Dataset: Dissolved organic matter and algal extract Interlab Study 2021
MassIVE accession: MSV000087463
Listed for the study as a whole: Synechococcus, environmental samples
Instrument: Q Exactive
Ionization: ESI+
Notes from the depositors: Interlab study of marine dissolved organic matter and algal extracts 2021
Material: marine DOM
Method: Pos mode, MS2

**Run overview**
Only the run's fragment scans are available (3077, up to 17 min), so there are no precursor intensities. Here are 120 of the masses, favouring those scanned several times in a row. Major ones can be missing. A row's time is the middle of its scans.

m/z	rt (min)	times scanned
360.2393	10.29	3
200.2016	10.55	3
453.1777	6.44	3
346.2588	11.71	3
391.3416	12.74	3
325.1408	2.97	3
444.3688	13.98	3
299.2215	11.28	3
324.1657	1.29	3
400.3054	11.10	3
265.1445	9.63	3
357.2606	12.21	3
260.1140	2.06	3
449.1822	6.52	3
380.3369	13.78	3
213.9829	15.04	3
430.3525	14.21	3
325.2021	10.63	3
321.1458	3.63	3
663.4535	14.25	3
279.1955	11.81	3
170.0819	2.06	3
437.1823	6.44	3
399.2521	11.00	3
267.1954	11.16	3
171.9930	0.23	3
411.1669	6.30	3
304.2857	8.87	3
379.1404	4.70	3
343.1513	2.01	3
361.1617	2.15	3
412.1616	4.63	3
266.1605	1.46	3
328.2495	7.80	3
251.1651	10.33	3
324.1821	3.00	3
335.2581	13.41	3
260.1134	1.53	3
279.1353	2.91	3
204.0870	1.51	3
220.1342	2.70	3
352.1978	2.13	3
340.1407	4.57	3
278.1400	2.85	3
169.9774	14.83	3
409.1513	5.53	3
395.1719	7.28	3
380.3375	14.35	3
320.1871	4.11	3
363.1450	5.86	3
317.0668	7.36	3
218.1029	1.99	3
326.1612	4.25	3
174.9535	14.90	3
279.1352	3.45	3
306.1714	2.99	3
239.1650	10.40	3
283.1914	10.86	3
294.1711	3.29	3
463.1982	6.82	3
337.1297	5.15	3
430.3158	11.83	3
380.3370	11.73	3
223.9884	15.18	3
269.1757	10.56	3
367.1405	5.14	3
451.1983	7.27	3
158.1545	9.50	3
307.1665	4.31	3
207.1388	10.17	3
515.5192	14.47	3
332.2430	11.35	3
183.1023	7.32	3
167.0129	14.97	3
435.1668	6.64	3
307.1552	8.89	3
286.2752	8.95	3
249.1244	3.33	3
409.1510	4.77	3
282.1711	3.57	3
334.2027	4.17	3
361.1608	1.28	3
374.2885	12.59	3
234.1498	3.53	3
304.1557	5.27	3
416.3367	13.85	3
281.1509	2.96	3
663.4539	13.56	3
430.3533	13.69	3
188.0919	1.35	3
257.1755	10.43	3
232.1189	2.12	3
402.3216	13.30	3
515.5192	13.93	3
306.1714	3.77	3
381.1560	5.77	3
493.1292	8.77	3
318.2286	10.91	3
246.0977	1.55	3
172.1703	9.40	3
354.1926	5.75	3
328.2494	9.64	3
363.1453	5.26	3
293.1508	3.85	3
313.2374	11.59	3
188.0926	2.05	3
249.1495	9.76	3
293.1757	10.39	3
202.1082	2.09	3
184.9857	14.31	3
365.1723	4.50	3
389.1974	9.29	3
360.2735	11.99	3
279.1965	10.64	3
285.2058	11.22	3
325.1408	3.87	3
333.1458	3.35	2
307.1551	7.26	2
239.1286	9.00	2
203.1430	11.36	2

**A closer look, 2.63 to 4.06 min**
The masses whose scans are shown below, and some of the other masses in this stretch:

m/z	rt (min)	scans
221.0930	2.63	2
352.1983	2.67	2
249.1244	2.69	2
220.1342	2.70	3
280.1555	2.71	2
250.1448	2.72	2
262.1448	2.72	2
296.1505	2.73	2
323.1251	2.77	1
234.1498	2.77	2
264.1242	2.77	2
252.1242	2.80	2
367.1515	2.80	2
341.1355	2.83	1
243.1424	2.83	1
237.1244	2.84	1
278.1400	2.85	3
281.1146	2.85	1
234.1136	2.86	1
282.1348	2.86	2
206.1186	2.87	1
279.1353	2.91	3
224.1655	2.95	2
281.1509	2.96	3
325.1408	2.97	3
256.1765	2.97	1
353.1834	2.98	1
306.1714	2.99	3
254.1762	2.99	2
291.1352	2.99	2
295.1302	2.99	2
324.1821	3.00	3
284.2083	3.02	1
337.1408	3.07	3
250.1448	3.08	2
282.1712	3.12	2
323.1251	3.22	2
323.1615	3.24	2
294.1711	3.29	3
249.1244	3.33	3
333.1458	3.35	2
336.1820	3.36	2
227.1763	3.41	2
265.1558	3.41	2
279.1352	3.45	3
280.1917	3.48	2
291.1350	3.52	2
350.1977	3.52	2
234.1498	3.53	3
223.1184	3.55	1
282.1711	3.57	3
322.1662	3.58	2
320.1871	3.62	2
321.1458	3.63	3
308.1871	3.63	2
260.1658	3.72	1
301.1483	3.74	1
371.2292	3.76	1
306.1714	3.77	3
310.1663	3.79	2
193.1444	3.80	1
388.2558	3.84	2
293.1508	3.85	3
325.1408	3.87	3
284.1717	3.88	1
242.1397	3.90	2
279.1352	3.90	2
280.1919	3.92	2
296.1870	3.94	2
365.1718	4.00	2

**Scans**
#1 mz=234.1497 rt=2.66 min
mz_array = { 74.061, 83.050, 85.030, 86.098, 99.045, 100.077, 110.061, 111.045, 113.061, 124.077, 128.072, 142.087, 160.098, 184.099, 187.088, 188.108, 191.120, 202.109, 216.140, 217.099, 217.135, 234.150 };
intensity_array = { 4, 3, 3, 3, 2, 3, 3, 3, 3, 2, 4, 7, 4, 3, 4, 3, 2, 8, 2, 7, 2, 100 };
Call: The ion is C14H20NO2+. This scan alone may not settle the call.
Peaks: m/z 74.061 C3H8NO+; m/z 83.050 C5H7O+; m/z 85.030 C4H5O2+; m/z 86.098 C5H12N+; m/z 99.045 C5H7O2+; m/z 100.077 C5H10NO+; m/z 110.061 C6H8NO+; m/z 111.045 C6H7O2+; m/z 113.061 C6H9O2+; m/z 124.077 C7H10NO+; m/z 128.072 C6H10NO2+; m/z 142.087 C7H12NO2+; m/z 188.108 C12H14NO+; m/z 216.140 C14H18NO+; m/z 234.150 C14H20NO2+ (precursor)

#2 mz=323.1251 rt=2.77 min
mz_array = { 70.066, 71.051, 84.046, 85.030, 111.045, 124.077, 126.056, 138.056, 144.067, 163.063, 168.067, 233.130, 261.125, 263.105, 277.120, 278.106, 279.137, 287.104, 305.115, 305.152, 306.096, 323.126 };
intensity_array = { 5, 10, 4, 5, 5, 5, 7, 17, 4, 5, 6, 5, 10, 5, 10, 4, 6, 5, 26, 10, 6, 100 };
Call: The ion is C15H19N2O6+.
Peaks: m/z 70.066 C4H8N+; m/z 71.051 C4H7O+; m/z 84.046 C4H6NO+; m/z 85.030 C4H5O2+; m/z 111.045 C6H7O2+; m/z 124.077 C7H10NO+; m/z 126.056 C6H8NO2+; m/z 138.056 C7H8NO2+; m/z 144.067 C6H10NO3+; m/z 168.067 C8H10NO3+; m/z 233.130 C13H17N2O2+; m/z 261.125 C14H17N2O3+; m/z 263.105 C13H15N2O4+; m/z 277.120 C14H17N2O4+; m/z 278.106 C14H16NO5+; m/z 279.137 C14H19N2O4+; m/z 287.104 C15H15N2O4+; m/z 305.115 C15H17N2O5+; m/z 323.126 C15H19N2O6+ (precursor)

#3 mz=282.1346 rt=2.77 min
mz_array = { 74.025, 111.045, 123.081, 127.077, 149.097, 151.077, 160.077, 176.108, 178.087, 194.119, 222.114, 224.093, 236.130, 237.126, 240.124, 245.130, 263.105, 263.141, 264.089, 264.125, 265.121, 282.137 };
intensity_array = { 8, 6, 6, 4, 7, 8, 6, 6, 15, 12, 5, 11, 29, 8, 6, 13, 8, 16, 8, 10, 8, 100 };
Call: Likely formula C14H19NO5 ([M+H]+, ion C14H20NO5+).
Peaks: m/z 74.025 C2H4NO2+; m/z 111.045 C6H7O2+; m/z 127.077 C7H11O2+; m/z 149.097 C10H13O+; m/z 151.077 C9H11O2+; m/z 160.077 C10H10NO+; m/z 176.108 C11H14NO+; m/z 178.087 C10H12NO2+; m/z 194.119 C11H16NO2+; m/z 222.114 C12H16NO3+; m/z 224.093 C11H14NO4+; m/z 236.130 C13H18NO3+; m/z 240.124 C12H18NO4+; m/z 264.125 C14H18NO4+; m/z 282.137 C14H20NO5+ (precursor)

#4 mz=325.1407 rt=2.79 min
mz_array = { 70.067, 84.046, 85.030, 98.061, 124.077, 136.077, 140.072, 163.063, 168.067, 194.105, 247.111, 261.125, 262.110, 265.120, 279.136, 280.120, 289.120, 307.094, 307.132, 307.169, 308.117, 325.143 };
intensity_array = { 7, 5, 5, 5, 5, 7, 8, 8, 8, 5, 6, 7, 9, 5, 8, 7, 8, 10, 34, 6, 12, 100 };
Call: The ion is C15H21N2O6+.
Peaks: m/z 70.067 C4H8N+; m/z 84.046 C4H6NO+; m/z 85.030 C4H5O2+; m/z 98.061 C5H8NO+; m/z 124.077 C7H10NO+; m/z 136.077 C8H10NO+; m/z 140.072 C7H10NO2+; m/z 168.067 C8H10NO3+; m/z 247.111 C13H15N2O3+; m/z 261.125 C14H17N2O3+; m/z 262.110 C14H16NO4+; m/z 265.120 C13H17N2O4+; m/z 279.136 C14H19N2O4+; m/z 280.120 C14H18NO5+; m/z 289.120 C15H17N2O4+; m/z 307.132 C15H19N2O5+; m/z 308.117 C15H18NO6+; m/z 325.143 C15H21N2O6+ (precursor)

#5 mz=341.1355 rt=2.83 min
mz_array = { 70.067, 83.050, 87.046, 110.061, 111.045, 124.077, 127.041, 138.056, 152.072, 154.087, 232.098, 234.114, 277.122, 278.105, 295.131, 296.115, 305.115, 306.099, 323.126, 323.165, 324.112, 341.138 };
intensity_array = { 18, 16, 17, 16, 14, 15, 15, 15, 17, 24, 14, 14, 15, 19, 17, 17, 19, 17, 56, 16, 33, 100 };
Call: The ion is C15H21N2O7+.
Peaks: m/z 70.067 C4H8N+; m/z 83.050 C5H7O+; m/z 87.046 C4H7O2+; m/z 110.061 C6H8NO+; m/z 111.045 C6H7O2+; m/z 124.077 C7H10NO+; m/z 127.041 C6H7O3+; m/z 138.056 C7H8NO2+; m/z 152.072 C8H10NO2+; m/z 154.087 C8H12NO2+; m/z 232.098 C13H14NO3+; m/z 234.114 C13H16NO3+; m/z 277.122 C14H17N2O4+; m/z 278.105 C14H16NO5+; m/z 295.131 C14H19N2O5+; m/z 296.115 C14H18NO6+; m/z 305.115 C15H17N2O5+; m/z 306.099 C15H16NO6+; m/z 323.126 C15H19N2O6+; m/z 324.112 C15H18NO7+; m/z 341.138 C15H21N2O7+ (precursor)

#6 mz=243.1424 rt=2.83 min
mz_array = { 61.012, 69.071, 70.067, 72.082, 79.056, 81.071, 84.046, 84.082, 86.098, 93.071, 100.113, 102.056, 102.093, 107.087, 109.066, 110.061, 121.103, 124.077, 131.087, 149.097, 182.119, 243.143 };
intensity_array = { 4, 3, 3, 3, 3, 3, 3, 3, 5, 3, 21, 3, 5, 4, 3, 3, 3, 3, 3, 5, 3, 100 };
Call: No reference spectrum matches. No confident formula. Low-mass fragments fit 109.066 C7H9O+, 107.087 C8H11+, 102.093 C5H12NO+, 102.056 C4H8NO2+, 93.071 C7H9+, 86.098 C5H12N+, 84.082 C5H10N+, 81.071 C6H9+, 79.056 C6H7+, 72.082 C4H10N+, 70.067 C4H8N+, 69.071 C5H9+.

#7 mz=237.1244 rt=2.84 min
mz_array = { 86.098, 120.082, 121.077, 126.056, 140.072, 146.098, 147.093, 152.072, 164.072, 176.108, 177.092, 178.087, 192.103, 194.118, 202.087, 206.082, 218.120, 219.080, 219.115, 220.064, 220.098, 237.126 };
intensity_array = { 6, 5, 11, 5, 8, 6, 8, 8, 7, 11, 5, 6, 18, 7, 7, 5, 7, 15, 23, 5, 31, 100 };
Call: The ion is C12H17N2O3+.
Peaks: m/z 86.098 C5H12N+; m/z 120.082 C8H10N+; m/z 121.077 C7H9N2+; m/z 126.056 C6H8NO2+; m/z 140.072 C7H10NO2+; m/z 146.098 C10H12N+; m/z 147.093 C9H11N2+; m/z 152.072 C8H10NO2+; m/z 164.072 C9H10NO2+; m/z 176.108 C11H14NO+; m/z 177.092 C11H13O2+; m/z 192.103 C11H14NO2+; m/z 194.118 C11H16NO2+; m/z 202.087 C12H12NO2+; m/z 206.082 C11H12NO3+; m/z 219.115 C12H15N2O2+; m/z 220.098 C12H14NO3+; m/z 237.126 C12H17N2O3+ (precursor)

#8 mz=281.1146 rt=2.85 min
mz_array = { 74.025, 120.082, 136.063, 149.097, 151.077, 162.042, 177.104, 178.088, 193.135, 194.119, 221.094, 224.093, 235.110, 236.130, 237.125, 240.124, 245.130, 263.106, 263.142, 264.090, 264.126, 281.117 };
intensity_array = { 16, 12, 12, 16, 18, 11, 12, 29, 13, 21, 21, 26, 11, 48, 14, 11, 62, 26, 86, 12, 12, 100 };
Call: Likely formula C13H16N2O5 ([M+H]+, ion C13H17N2O5+).
Peaks: m/z 74.025 C2H4NO2+; m/z 120.082 C8H10N+; m/z 149.097 C10H13O+; m/z 151.077 C9H11O2+; m/z 177.104 C10H13N2O+; m/z 178.088 C10H12NO2+; m/z 193.135 C11H17N2O+; m/z 194.119 C11H16NO2+; m/z 221.094 C11H13N2O3+; m/z 224.093 C11H14NO4+; m/z 235.110 C12H15N2O3+; m/z 237.125 C12H17N2O3+; m/z 263.106 C13H15N2O4+; m/z 264.090 C13H14NO5+; m/z 281.117 C13H17N2O5+ (precursor)

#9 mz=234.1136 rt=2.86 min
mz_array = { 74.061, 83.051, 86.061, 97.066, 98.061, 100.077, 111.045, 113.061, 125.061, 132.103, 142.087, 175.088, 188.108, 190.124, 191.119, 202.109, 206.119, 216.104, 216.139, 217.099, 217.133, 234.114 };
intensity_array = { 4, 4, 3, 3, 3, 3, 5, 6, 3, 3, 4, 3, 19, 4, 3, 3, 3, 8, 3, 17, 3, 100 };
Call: The ion is C13H16NO3+.
Peaks: m/z 74.061 C3H8NO+; m/z 83.051 C5H7O+; m/z 86.061 C4H8NO+; m/z 97.066 C6H9O+; m/z 98.061 C5H8NO+; m/z 100.077 C5H10NO+; m/z 111.045 C6H7O2+; m/z 113.061 C6H9O2+; m/z 125.061 C7H9O2+; m/z 142.087 C7H12NO2+; m/z 188.108 C12H14NO+; m/z 190.124 C12H16NO+; m/z 206.119 C12H16NO2+; m/z 216.104 C13H14NO2+; m/z 234.114 C13H16NO3+ (precursor)

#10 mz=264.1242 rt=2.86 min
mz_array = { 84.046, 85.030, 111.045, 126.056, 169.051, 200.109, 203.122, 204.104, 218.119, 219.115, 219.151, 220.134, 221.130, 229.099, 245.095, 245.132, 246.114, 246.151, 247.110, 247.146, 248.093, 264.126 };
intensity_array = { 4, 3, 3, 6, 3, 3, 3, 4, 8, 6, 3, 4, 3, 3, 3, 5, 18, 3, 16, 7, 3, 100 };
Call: The ion is C14H18NO4+.
Peaks: m/z 84.046 C4H6NO+; m/z 85.030 C4H5O2+; m/z 111.045 C6H7O2+; m/z 126.056 C6H8NO2+; m/z 169.051 C8H9O4+; m/z 200.109 C13H14NO+; m/z 204.104 C12H14NO2+; m/z 218.119 C13H16NO2+; m/z 220.134 C13H18NO2+; m/z 246.114 C14H16NO3+; m/z 248.093 C13H14NO4+; m/z 264.126 C14H18NO4+ (precursor)

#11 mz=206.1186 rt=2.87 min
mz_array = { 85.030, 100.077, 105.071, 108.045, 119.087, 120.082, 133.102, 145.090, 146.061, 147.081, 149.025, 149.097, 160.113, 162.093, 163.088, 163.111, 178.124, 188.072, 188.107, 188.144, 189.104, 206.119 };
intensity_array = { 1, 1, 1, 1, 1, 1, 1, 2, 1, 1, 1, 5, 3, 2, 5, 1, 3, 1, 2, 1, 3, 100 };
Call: The ion is C12H16NO2+.
Peaks: m/z 85.030 C4H5O2+; m/z 100.077 C5H10NO+; m/z 105.071 C8H9+; m/z 108.045 C6H6NO+; m/z 119.087 C9H11+; m/z 120.082 C8H10N+; m/z 146.061 C9H8NO+; m/z 147.081 C10H11O+; m/z 149.097 C10H13O+; m/z 160.113 C11H14N+; m/z 162.093 C10H12NO+; m/z 178.124 C11H16NO+; m/z 206.119 C12H16NO2+ (precursor)

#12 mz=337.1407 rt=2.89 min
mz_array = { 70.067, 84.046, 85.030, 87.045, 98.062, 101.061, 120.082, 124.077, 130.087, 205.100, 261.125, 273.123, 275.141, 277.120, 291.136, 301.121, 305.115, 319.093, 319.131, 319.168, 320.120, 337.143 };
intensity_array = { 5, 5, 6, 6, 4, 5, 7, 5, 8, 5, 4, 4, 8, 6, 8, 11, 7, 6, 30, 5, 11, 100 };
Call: The ion is C16H21N2O6+.
Peaks: m/z 70.067 C4H8N+; m/z 84.046 C4H6NO+; m/z 85.030 C4H5O2+; m/z 87.045 C4H7O2+; m/z 98.062 C5H8NO+; m/z 101.061 C5H9O2+; m/z 120.082 C8H10N+; m/z 124.077 C7H10NO+; m/z 130.087 C6H12NO2+; m/z 205.100 C11H13N2O2+; m/z 261.125 C14H17N2O3+; m/z 273.123 C12H19NO6+•; m/z 275.141 C15H19N2O3+; m/z 277.120 C14H17N2O4+; m/z 291.136 C15H19N2O4+; m/z 301.121 C16H17N2O4+; m/z 305.115 C15H17N2O5+; m/z 319.131 C16H19N2O5+; m/z 337.143 C16H21N2O6+ (precursor)

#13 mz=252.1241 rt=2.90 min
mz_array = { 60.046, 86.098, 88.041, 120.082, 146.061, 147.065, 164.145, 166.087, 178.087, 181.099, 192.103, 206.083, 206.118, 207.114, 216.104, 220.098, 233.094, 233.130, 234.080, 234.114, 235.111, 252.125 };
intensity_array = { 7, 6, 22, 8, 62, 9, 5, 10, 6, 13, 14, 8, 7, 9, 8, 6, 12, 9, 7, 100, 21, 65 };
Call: Likely formula C13H17NO4 ([M+H]+, ion C13H18NO4+). Likely class: Carboxylic acids and derivatives.
Peaks: m/z 60.046 C2H6NO+; m/z 86.098 C5H12N+; m/z 88.041 C3H6NO2+; m/z 120.082 C8H10N+; m/z 146.061 C9H8NO+; m/z 164.145 C11H18N+; m/z 166.087 C9H12NO2+; m/z 178.087 C10H12NO2+; m/z 192.103 C11H14NO2+; m/z 206.083 C11H12NO3+; m/z 206.118 C12H16NO2+; m/z 216.104 C13H14NO2+; m/z 220.098 C12H14NO3+; m/z 234.114 C13H16NO3+; m/z 252.125 C13H18NO4+ (precursor)

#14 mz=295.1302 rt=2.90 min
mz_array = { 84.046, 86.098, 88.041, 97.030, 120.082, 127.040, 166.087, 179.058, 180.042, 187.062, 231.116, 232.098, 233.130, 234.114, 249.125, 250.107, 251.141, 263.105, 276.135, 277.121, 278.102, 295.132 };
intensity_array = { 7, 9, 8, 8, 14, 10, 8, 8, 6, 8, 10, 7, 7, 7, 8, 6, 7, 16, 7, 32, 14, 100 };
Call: The ion is C14H19N2O5+.
Peaks: m/z 84.046 C4H6NO+; m/z 86.098 C5H12N+; m/z 88.041 C3H6NO2+; m/z 97.030 C5H5O2+; m/z 120.082 C8H10N+; m/z 127.040 C6H7O3+; m/z 166.087 C9H12NO2+; m/z 179.058 C9H9NO3+•; m/z 187.062 C8H11O5+; m/z 231.116 C13H15N2O2+; m/z 232.098 C13H14NO3+; m/z 233.130 C13H17N2O2+; m/z 234.114 C13H16NO3+; m/z 249.125 C13H17N2O3+; m/z 251.141 C13H19N2O3+; m/z 263.105 C13H15N2O4+; m/z 277.121 C14H17N2O4+; m/z 295.132 C14H19N2O5+ (precursor)

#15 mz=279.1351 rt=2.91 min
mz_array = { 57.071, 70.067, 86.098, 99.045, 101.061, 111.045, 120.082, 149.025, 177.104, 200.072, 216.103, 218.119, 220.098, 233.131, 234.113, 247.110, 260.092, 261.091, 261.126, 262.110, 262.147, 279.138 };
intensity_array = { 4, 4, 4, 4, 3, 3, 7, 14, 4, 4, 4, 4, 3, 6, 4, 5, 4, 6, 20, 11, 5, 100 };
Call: The ion is C14H19N2O4+.
Peaks: m/z 57.071 C4H9+; m/z 70.067 C4H8N+; m/z 86.098 C5H12N+; m/z 99.045 C5H7O2+; m/z 101.061 C5H9O2+; m/z 111.045 C6H7O2+; m/z 120.082 C8H10N+; m/z 149.025 C8H5O3+; m/z 177.104 C10H13N2O+; m/z 200.072 C12H10NO2+; m/z 216.103 C13H14NO2+; m/z 218.119 C13H16NO2+; m/z 220.098 C12H14NO3+; m/z 233.131 C13H17N2O2+; m/z 247.110 C13H15N2O3+; m/z 261.126 C14H17N2O3+; m/z 262.110 C14H16NO4+; m/z 279.138 C14H19N2O4+ (precursor)

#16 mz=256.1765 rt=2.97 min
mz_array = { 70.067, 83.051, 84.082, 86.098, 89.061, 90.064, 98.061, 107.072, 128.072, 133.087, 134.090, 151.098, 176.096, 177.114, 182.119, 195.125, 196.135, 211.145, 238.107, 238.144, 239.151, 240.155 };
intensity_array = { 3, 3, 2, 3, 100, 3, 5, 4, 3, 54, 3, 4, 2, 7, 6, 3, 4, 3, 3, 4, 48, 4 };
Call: Likely pentaethylene glycol, OCCOCCOCCOCCOCCO (C10H22O6, [M+NH4]+). Likely class: Organooxygen compounds.
Peaks: m/z 89.061 C4H9O2+ (piece *CCOCCO); m/z 151.098 C6H15O4+ (piece *OCCOCCOCCO); m/z 177.114 C8H17O4+ (piece *CCOCCOCCOCCO); m/z 239.151 C10H23O6+
Possible structures for C10H22O6 [M+NH4]+ (probability): pentaethylene glycol, OCCOCCOCCOCCOCCO 89%; not listed 11%

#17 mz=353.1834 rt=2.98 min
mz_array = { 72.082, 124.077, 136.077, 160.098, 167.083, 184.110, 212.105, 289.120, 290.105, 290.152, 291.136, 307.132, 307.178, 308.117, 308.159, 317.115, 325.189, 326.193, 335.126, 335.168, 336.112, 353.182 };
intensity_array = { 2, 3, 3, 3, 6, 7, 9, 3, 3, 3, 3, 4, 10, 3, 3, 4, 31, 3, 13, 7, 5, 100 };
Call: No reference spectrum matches. No confident formula. Mass differences fit CO to 325.189, CH2O2 to 307.178. Low-mass fragments fit 167.083 C8H11N2O2+, 160.098 C7H14NO3+, 124.077 C7H10NO+, 72.082 C4H10N+.

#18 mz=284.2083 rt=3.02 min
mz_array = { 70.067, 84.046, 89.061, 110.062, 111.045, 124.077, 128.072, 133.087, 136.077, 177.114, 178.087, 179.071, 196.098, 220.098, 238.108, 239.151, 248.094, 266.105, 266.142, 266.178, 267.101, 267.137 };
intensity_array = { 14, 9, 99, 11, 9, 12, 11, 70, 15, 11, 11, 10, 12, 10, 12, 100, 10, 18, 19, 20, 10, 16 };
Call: Likely formula C12H26O6 ([M+NH4]+, ion C12H30NO6+). Likely class: Organooxygen compounds.
Peaks: m/z 89.061 C4H9O2+; m/z 111.045 C6H7O2+; m/z 239.151 C10H23O6+
Possible structures for C12H26O6 [M+NH4]+ (probability): 3,6,9,12,15-Pentaoxaheptadecan-1-ol, CCOCCOCCOCCOCCOCCO 41%; not listed 59%

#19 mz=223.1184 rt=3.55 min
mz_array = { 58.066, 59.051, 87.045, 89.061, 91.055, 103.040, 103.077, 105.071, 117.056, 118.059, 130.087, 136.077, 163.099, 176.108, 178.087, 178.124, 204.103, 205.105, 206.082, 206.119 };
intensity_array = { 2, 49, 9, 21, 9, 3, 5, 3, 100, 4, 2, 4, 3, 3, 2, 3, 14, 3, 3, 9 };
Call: Likely formula C9H18O6 ([M+H]+, ion C9H19O6+). This scan alone may not settle the call.
Peaks: m/z 59.051 C3H7O+; m/z 87.045 C4H7O2+; m/z 89.061 C4H9O2+; m/z 91.055 C7H7+; m/z 103.077 C5H11O2+; m/z 117.056 C5H9O3+

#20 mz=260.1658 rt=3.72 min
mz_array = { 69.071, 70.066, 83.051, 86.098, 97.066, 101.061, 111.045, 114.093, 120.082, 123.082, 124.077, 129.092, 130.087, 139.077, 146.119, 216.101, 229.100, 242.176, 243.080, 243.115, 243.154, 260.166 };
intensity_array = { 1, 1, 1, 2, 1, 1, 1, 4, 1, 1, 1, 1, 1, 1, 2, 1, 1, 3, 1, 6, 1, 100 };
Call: The ion is C16H22NO2+. This scan alone may not settle the call.
Peaks: m/z 69.071 C5H9+; m/z 70.066 C4H8N+; m/z 83.051 C5H7O+; m/z 86.098 C5H12N+; m/z 97.066 C6H9O+; m/z 101.061 C5H9O2+; m/z 111.045 C6H7O2+; m/z 114.093 C6H12NO+; m/z 120.082 C8H10N+; m/z 124.077 C7H10NO+; m/z 129.092 C7H13O2+; m/z 130.087 C6H12NO2+; m/z 139.077 C8H11O2+; m/z 146.119 C7H16NO2+; m/z 260.166 C16H22NO2+ (precursor)

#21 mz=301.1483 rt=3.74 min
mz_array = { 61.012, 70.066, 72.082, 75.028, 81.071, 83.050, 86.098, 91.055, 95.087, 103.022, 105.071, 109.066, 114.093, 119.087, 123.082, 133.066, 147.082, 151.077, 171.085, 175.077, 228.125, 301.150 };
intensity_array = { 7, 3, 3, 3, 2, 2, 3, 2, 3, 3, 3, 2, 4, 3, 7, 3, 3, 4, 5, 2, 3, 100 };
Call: Possibly a dimer of the ion at 151.077. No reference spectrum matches. No confident formula. Low-mass fragments fit 119.087 C9H11+, 114.093 C6H12NO+, 109.066 C7H9O+, 105.071 C8H9+, 95.087 C7H11+, 91.055 C7H7+, 86.098 C5H12N+, 83.050 C5H7O+, 81.071 C6H9+, 72.082 C4H10N+, 70.066 C4H8N+.

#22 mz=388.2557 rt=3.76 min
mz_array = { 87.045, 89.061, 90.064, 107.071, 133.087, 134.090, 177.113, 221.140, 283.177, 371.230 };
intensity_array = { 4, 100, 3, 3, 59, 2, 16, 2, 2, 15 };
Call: Likely Octaethylene glycol, OCCOCCOCCOCCOCCOCCOCCOCCO (C16H34O9, [M+NH4]+).
Peaks: m/z 87.045 C4H7O2+; m/z 89.061 C4H9O2+ (piece *CCOCCO); m/z 177.113 C8H17O4+ (piece *CCOCCOCCOCCO); m/z 371.230 C16H35O9+
Possible structures for C16H34O9 [M+NH4]+ (probability): Octaethylene glycol, OCCOCCOCCOCCOCCOCCOCCOCCO 90%; not listed 10%

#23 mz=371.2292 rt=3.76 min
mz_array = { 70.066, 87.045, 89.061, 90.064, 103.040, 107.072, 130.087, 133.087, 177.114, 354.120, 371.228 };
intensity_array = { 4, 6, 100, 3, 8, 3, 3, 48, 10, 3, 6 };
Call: Likely Octaethylene glycol, OCCOCCOCCOCCOCCOCCOCCOCCO (C16H34O9, [M+H]+). Likely class: Organooxygen compounds.
Peaks: m/z 87.045 C4H7O2+; m/z 89.061 C4H9O2+ (piece *CCOCCO); m/z 103.040 C4H7O3+; m/z 177.114 C8H17O4+ (piece *CCOCCOCCOCCO); m/z 371.228 C16H35O9+ (precursor)
Possible structures for C16H34O9 [M+H]+ (probability): Octaethylene glycol, OCCOCCOCCOCCOCCOCCOCCOCCO 89%; not listed 11%

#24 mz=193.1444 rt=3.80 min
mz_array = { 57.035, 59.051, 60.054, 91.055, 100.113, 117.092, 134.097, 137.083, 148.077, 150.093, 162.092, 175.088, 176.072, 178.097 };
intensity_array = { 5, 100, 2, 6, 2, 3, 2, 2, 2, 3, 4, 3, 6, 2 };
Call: Ion formula probably C9H21O4+. The call may need more than this one scan.
Peaks: m/z 57.035 C3H5O+; m/z 59.051 C3H7O+; m/z 91.055 C7H7+
Possible structures for C9H20O4 [M+H]+ (probability): 2-[2-(2-hydroxypropoxy)propoxy]propan-1-ol, CC(O)COC(C)COC(C)CO 15%; 3-[3-(3-hydroxypropoxy)propoxy]propan-1-ol, OCCCOCCCOCCCO 9%; 1-[2-(2-hydroxypropoxy)propoxy]propan-2-ol, CC(O)COCC(C)OCC(C)O 4%; not listed 72%

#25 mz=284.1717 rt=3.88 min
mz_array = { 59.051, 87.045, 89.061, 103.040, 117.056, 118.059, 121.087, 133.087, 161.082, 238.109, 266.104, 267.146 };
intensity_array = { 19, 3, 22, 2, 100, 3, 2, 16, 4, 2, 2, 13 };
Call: Tentatively COC(=O)COCCOCCOCCOCCO (C11H22O7, [M+NH4]+).
Peaks: m/z 59.051 C3H7O+; m/z 89.061 C4H9O2+; m/z 117.056 C5H9O3+; m/z 267.146 C11H23O7+
Possible structures for C11H22O7 [M+NH4]+ (probability): COC(=O)COCCOCCOCCOCCO 67%; not listed 33%

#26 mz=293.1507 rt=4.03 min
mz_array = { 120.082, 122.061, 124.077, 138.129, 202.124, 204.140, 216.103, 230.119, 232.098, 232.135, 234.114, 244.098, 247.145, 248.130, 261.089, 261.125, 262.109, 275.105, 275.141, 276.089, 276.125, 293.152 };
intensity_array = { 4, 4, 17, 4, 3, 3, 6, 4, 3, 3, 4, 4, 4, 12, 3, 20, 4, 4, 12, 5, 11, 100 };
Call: The ion is C15H21N2O4+.
Peaks: m/z 120.082 C8H10N+; m/z 122.061 C7H8NO+; m/z 124.077 C7H10NO+; m/z 138.129 C9H16N+; m/z 202.124 C13H16NO+; m/z 204.140 C13H18NO+; m/z 216.103 C13H14NO2+; m/z 230.119 C14H16NO2+; m/z 232.098 C13H14NO3+; m/z 232.135 C14H18NO2+; m/z 234.114 C13H16NO3+; m/z 244.098 C14H14NO3+; m/z 247.145 C14H19N2O2+; m/z 248.130 C14H18NO3+; m/z 261.125 C14H17N2O3+; m/z 262.109 C14H16NO4+; m/z 275.141 C15H19N2O3+; m/z 276.125 C15H18NO4+; m/z 293.152 C15H21N2O4+ (precursor)

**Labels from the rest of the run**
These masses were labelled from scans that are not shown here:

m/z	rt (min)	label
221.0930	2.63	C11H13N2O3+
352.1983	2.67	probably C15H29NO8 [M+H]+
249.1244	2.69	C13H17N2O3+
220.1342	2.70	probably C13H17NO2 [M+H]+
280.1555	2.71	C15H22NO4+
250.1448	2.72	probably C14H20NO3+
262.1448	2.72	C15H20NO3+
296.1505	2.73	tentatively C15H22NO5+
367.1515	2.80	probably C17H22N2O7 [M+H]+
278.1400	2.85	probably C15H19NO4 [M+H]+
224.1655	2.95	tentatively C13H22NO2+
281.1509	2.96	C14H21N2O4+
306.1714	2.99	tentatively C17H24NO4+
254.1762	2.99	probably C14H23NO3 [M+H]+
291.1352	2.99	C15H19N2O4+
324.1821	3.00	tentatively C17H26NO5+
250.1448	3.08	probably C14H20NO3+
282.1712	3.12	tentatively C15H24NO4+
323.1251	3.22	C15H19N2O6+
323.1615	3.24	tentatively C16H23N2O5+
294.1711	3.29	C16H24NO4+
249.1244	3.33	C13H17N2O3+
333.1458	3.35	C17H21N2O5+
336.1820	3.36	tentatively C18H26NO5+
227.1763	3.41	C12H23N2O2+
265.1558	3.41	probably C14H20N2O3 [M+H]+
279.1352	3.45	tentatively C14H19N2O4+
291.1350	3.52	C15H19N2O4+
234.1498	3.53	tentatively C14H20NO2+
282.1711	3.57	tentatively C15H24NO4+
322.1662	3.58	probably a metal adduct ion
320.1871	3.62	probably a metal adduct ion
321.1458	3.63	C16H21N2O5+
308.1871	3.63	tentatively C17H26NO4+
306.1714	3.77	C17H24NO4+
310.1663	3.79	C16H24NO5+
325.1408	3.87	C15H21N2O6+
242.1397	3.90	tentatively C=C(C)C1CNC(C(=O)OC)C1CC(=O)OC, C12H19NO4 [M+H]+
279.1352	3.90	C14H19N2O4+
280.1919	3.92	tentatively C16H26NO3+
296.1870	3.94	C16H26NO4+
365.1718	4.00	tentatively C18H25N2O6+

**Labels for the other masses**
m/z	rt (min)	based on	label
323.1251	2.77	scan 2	C15H19N2O6+
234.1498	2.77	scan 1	probably C14H20NO2+
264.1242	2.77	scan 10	C14H18NO4+
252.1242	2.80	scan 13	probably C13H17NO4 [M+H]+
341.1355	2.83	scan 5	C15H21N2O7+
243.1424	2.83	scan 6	unknown
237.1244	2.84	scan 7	C12H17N2O3+
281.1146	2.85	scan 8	probably C13H16N2O5 [M+H]+
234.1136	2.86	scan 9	C13H16NO3+
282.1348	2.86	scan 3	probably C14H19NO5 [M+H]+
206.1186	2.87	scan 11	C12H16NO2+
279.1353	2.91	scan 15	C14H19N2O4+
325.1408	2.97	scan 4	C15H21N2O6+
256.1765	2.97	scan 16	likely pentaethylene glycol, C10H22O6 [M+NH4]+, usually a lab contaminant
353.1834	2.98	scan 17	unknown
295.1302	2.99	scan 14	C14H19N2O5+
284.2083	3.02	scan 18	probably C12H26O6 [M+NH4]+
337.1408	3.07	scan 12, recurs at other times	C16H21N2O6+ (perhaps background, or a peak's tail)
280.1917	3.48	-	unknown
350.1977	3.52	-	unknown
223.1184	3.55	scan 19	probably C9H18O6 [M+H]+
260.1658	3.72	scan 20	probably C16H22NO2+
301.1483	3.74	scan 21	unknown
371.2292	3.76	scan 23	likely Octaethylene glycol, C16H34O9 [M+H]+, usually a lab contaminant
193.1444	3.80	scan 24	tentatively C9H21O4+
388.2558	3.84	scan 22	likely Octaethylene glycol, C16H34O9 [M+NH4]+, usually a lab contaminant
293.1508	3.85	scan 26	C15H21N2O4+
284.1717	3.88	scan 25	tentatively COC(=O)COCCOCCOCCOCCO, C11H22O7 [M+NH4]+, usually a lab contaminant